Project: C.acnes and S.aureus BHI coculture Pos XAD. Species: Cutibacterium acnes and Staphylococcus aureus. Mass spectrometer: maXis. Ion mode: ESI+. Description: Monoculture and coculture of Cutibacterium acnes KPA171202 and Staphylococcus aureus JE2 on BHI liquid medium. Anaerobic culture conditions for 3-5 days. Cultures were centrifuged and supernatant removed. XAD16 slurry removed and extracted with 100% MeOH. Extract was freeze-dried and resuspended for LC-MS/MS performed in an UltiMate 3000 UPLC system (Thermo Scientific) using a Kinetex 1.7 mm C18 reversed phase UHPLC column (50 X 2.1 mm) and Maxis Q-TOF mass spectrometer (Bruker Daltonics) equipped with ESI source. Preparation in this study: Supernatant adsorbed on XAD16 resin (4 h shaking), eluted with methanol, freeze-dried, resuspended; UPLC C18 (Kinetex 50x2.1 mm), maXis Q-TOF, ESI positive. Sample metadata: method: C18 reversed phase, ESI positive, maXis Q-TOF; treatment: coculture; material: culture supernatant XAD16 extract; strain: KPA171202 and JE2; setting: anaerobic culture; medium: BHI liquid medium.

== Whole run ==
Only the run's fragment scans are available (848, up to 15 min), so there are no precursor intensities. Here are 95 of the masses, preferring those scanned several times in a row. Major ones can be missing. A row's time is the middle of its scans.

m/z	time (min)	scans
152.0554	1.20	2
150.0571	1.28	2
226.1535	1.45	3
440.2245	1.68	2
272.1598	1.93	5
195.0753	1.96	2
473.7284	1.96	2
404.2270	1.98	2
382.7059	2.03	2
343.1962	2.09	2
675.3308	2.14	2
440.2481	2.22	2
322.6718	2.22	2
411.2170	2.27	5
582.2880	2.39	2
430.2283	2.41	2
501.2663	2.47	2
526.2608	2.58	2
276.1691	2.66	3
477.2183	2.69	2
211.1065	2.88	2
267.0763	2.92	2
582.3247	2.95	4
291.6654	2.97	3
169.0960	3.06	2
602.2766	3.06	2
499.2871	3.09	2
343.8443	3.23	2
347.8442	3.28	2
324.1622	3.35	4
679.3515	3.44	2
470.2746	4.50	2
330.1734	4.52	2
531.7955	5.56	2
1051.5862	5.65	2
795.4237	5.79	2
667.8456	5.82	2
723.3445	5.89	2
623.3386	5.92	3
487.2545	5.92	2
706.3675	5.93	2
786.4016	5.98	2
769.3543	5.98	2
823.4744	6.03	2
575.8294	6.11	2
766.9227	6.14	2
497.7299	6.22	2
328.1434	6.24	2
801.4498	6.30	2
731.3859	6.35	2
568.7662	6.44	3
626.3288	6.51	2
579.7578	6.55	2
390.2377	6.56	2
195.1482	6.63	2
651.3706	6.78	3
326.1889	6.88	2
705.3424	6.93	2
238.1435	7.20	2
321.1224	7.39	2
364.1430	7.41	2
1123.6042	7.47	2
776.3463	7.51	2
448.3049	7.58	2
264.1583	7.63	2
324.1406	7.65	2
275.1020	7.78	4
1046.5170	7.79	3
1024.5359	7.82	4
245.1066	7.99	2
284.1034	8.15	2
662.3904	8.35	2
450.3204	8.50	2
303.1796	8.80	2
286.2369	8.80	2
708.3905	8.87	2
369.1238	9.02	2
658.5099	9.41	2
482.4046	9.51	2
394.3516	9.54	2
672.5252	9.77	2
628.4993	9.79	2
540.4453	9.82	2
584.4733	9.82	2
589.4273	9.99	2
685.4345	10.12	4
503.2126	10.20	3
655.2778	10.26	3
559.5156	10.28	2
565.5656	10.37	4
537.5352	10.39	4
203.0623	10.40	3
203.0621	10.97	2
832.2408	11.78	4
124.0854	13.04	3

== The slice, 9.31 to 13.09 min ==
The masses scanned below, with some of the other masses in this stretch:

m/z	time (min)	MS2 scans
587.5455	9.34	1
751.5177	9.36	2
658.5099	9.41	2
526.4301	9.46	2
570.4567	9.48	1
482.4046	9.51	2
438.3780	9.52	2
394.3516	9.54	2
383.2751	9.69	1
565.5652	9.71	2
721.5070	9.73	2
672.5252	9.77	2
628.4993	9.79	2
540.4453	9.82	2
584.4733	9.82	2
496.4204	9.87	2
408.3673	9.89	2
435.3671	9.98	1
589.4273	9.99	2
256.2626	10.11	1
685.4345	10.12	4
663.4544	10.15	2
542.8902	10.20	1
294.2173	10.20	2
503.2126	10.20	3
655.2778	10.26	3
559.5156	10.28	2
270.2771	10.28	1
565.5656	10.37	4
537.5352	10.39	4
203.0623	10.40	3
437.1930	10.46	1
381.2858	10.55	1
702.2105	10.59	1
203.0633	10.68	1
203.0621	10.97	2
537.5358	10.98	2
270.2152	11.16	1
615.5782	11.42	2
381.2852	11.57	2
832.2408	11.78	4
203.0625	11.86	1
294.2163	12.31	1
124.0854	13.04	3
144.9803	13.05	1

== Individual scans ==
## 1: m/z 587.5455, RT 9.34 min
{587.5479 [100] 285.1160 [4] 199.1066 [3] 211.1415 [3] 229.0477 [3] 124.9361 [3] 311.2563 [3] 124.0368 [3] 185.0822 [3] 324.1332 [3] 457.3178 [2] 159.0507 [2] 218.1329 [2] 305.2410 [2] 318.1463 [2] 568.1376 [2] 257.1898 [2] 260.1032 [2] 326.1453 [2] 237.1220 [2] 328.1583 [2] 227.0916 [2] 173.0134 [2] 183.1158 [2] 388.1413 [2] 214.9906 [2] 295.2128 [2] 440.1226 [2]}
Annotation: Tentative composition C36H72N2NaO2+. Another ion of the same compound would help confirm this.

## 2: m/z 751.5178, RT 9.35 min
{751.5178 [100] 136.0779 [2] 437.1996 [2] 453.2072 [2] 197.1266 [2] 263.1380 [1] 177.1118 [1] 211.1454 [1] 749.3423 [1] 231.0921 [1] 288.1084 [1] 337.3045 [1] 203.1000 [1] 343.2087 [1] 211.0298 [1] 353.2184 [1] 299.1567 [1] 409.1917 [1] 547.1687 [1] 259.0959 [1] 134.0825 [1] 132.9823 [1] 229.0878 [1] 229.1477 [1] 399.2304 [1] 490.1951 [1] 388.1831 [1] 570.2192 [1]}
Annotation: Tentative composition C37H76NaO13+. Another ion of the same compound would help confirm this.

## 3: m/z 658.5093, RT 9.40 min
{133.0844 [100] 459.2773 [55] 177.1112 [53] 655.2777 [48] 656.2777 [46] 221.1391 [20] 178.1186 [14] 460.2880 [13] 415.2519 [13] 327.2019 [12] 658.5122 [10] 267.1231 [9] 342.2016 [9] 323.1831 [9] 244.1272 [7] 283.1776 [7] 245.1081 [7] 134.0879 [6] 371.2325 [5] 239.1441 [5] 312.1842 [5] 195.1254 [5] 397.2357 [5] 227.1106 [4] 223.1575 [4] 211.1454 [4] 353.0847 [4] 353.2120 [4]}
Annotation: Tentative composition C33H72NO11+. This scan alone may not settle the call.
Ranked candidates for C33H68O11 [M+NH4]+: C13-Alcohol-10-ethoxylate, CCCCCCCCCCCCCOCCOCCOCCOCCOCCOCCOCCOCCOCCOCCO: 19%; not listed: 81%
Annotated peaks: 658.5122: precursor; 459.2773: C20H43O11+ (loss of C13H29N); 415.2519: C18H39O10+; 327.2019: C17H29NO5+•; 323.1831: C18H27O5+; 227.1106: C8H19O7+; 221.1391: C13H19NO2+•; 211.1454: C16H19+; 177.1112: C8H17O4+; 133.0844: C6H13O3+

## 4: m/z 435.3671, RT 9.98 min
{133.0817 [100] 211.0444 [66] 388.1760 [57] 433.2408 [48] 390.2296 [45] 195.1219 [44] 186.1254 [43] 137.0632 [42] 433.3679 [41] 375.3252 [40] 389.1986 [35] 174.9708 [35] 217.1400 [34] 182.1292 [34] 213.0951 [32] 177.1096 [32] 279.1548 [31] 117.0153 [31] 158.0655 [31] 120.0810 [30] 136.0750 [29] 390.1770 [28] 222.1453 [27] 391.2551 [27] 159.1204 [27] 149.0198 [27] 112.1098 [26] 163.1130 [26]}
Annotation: Fragments with one fitting formula: 136.0750 C8H10NO+, 120.0810 C8H10N+. Possible markers: 136.0750 (tyrosine immonium), 120.0810 (phenylalanine immonium).

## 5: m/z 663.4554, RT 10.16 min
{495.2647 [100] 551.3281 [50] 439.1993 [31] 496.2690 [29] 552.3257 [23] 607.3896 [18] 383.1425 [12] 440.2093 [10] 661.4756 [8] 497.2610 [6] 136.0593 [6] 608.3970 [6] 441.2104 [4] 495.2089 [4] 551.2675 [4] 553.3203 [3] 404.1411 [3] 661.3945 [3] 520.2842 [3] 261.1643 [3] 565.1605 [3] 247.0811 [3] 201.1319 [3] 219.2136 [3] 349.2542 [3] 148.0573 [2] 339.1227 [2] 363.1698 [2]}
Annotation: Likely Tris(2,4-di-tert-butylphenyl)phosphate, CC(C)(C)c1ccc(OP(=O)(Oc2ccc(C(C)(C)C)cc2C(C)(C)C)Oc2ccc(C(C)(C)C)cc2C(C)(C)C)c(C(C)(C)C)c1 (C42H63O4P, [M+H]+). Likely class: Organic phosphoric acids and derivatives.
Ranked candidates for C42H63O4P [M+H]+: Tris(2,4-di-tert-butylphenyl)phosphate, CC(C)(C)c1ccc(OP(=O)(Oc2ccc(C(C)(C)C)cc2C(C)(C)C)Oc2ccc(C(C)(C)C)cc2C(C)(C)C)c(C(C)(C)C)c1: 82%; not listed: 18%
Annotated peaks: 607.3896: C38H56O4P+ (loss of C4H8); 551.3281: C34H48O4P+ (loss of C8H16); 495.2647: C30H40O4P+ (loss of C12H24); 439.1993: C26H32O4P+

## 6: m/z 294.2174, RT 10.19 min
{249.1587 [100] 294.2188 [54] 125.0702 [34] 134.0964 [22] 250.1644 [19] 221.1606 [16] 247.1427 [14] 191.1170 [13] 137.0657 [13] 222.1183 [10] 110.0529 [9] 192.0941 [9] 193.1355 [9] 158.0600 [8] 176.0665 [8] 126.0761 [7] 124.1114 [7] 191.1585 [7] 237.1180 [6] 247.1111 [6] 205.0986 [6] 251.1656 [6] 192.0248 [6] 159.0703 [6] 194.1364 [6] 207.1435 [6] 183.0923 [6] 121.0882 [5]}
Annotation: Losses from the precursor: C2H7N to 249.1587. Fragments with one fitting formula: 134.0964 C9H12N+, 124.1114 C8H14N+. Ranked ion formulas (unconfirmed): C16H28N3O2+, score 0.13.

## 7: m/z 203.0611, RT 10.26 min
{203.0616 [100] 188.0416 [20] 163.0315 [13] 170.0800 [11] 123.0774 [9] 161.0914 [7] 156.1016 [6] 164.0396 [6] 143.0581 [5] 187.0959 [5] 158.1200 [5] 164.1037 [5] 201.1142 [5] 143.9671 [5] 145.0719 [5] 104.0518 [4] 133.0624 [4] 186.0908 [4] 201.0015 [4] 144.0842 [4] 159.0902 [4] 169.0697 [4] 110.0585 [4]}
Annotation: Not annotated.

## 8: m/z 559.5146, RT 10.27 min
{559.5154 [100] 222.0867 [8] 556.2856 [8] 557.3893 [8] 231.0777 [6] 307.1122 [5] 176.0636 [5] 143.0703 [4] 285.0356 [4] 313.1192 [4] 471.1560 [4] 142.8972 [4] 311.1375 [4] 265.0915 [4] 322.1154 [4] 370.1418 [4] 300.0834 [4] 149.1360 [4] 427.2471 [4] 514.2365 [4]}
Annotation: Tentative composition C34H68N2NaO2+. Another ion of the same compound would help confirm this.

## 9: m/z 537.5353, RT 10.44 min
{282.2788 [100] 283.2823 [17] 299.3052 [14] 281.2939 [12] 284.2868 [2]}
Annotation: [M+H]+ of C34H68N2O2; a weak lead is N-[2-(hexadecanoylamino)ethyl]hexadecanamide, CCCCCCCCCCCCCCCC(=O)NCCNC(=O)CCCCCCCCCCCCCCC or something close to it. Likely class: Fatty Acyls.
Annotated peaks: 299.3052: C18H39N2O+; 282.2788: C18H36NO+; 281.2939: C18H37N2+

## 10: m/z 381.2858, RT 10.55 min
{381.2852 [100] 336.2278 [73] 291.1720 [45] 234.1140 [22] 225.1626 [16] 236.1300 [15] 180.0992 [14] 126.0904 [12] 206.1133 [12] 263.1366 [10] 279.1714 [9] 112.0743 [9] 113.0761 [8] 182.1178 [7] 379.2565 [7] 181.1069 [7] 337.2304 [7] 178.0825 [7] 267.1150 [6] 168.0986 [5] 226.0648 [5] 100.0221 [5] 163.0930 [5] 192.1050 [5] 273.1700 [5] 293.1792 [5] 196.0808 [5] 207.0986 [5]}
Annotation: Ion C20H37N4O3+, likely [M+H]+ of C20H36N4O3; structure open.
Ranked candidates for C20H36N4O3 [M+H]+: CCCCN1C(=O)C(CC(=O)NCCCN(C)C)CC(C(=O)N(C)C)=C1C: 11%; not listed: 89%
Annotated peaks: 381.2852: precursor; 336.2278: C18H30N3O3+ (loss of C2H7N); 225.1626: C17H21+; 206.1133: C10H14N4O+•; 181.1069: C8H13N4O+; 180.0992: C8H12N4O+•; 126.0904: C7H12NO+; 112.0743: C6H10NO+

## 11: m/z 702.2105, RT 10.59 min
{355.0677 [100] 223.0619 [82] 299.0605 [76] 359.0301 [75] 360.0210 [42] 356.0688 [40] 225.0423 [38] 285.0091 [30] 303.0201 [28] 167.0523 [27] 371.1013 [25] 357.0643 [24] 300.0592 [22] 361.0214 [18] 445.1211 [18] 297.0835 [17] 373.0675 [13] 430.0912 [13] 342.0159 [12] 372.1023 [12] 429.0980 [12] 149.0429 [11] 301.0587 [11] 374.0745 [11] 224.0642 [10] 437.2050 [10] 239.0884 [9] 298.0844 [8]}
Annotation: Reads as siloxane background ion.

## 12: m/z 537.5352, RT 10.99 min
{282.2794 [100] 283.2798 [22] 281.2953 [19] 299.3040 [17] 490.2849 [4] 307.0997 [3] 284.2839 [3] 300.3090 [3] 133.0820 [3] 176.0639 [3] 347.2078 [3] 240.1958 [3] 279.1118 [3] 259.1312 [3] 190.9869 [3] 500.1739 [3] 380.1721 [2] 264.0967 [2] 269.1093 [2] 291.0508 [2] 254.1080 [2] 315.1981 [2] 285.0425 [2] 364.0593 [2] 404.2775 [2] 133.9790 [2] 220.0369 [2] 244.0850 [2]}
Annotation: Tentative composition C34H69N2O2+. This scan alone may not settle the call.

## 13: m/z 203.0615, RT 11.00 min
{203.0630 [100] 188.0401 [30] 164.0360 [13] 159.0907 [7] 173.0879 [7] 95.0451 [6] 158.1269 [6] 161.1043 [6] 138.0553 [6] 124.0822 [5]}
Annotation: Tentative composition C11H11N2S+. This scan alone may not settle the call.

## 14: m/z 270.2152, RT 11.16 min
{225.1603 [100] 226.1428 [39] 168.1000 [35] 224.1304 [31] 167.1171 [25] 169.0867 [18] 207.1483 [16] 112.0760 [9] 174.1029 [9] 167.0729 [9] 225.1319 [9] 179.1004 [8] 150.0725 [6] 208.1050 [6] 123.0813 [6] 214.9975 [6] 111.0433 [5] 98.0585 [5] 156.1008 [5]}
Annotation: Tentative composition C14H28N3O2+. This scan alone may not settle the call.

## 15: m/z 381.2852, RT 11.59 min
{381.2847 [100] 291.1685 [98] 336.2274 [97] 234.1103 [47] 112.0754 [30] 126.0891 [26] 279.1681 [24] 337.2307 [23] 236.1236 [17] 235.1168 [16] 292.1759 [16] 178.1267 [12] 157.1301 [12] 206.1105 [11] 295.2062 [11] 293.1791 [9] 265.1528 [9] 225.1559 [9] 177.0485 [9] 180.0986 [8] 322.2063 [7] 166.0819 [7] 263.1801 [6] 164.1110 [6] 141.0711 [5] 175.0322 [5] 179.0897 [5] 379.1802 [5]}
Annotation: Ion C20H37N4O3+, likely [M+H]+ of C20H36N4O3; structure open.

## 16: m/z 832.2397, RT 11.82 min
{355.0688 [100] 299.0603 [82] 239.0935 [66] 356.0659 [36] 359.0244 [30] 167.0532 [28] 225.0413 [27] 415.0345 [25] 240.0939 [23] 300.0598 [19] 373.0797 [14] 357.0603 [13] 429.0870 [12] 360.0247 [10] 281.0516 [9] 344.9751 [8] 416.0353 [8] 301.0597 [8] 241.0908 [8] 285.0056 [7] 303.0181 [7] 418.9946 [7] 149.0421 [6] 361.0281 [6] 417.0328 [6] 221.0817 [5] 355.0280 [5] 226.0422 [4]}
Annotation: Reads as siloxane background ion.

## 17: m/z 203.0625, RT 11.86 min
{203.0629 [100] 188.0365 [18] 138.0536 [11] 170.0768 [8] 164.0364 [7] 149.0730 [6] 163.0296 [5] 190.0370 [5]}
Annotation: Tentative composition C11H11N2S+. This spectrum alone may not be enough to confirm it.

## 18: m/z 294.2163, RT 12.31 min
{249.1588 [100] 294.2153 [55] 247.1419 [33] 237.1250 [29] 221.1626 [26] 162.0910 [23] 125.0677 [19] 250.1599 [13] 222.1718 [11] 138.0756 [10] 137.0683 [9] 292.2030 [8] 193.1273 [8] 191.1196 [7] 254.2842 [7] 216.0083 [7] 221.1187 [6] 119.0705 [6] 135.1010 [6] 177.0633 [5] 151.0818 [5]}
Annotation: Losses from the precursor: C2H7N to 249.1588.

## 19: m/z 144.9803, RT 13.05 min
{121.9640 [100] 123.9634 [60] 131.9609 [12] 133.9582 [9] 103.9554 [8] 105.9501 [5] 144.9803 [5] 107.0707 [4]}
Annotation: Reads as inorganic or metal-containing ion.

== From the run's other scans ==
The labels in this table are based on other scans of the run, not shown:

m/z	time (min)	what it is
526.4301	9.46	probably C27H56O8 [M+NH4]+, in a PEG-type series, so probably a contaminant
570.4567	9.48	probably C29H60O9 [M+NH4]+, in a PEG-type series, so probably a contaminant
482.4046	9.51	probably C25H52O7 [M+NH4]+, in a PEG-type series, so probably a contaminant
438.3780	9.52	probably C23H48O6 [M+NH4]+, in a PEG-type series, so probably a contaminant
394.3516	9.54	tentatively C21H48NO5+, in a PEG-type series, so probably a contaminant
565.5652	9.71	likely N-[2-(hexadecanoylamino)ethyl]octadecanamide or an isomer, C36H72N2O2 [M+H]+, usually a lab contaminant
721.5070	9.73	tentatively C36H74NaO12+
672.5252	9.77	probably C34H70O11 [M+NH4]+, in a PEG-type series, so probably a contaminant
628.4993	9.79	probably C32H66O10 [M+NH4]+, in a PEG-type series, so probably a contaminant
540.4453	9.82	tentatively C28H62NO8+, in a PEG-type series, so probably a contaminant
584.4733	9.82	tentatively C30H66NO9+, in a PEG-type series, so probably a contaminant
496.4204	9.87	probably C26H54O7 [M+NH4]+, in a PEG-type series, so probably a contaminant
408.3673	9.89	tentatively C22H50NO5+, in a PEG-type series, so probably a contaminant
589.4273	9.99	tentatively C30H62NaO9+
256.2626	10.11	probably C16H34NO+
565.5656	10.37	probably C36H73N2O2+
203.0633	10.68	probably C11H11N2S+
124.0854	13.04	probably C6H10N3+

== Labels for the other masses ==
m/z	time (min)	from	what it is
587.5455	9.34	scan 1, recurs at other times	tentatively C36H72N2NaO2+ (perhaps background, or a peak's tail)
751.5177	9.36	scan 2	tentatively C37H76NaO13+
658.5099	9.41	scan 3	tentatively C33H72NO11+
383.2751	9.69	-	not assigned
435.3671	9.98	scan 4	not assigned
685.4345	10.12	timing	probably [M+Na]+ of the molecule that gives 663.4544 (likely Tris(2,4-di-tert-butylphenyl)phosphate), usually a lab contaminant
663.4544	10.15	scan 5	likely Tris(2,4-di-tert-butylphenyl)phosphate, C42H63O4P [M+H]+, usually a lab contaminant
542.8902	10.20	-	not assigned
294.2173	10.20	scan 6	not assigned
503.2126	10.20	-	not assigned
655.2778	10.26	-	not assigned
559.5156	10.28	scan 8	tentatively C34H68N2NaO2+
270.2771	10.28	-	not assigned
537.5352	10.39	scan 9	tentatively N-[2-(hexadecanoylamino)ethyl]hexadecanamide or an isomer, C34H68N2O2 [M+H]+, usually a lab contaminant
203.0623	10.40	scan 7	not assigned
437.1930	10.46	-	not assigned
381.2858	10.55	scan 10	probably C20H36N4O3 [M+H]+
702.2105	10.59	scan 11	probably a siloxane background ion
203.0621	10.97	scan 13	tentatively C11H11N2S+
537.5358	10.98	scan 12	tentatively C34H69N2O2+
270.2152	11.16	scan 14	tentatively C14H28N3O2+
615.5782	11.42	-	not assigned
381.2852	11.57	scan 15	probably C20H36N4O3 [M+H]+
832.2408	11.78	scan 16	probably a siloxane background ion
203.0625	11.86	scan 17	tentatively C11H11N2S+
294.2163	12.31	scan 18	not assigned
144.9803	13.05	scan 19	probably an inorganic or metal-containing ion

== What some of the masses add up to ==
- At 10.15 min, 2 masses probably come from one molecule, likely Tris(2,4-di-tert-butylphenyl)phosphate (C42H63O4P), usually a lab contaminant: 663.4544 [M+H]+ and 685.4345 [M+Na]+.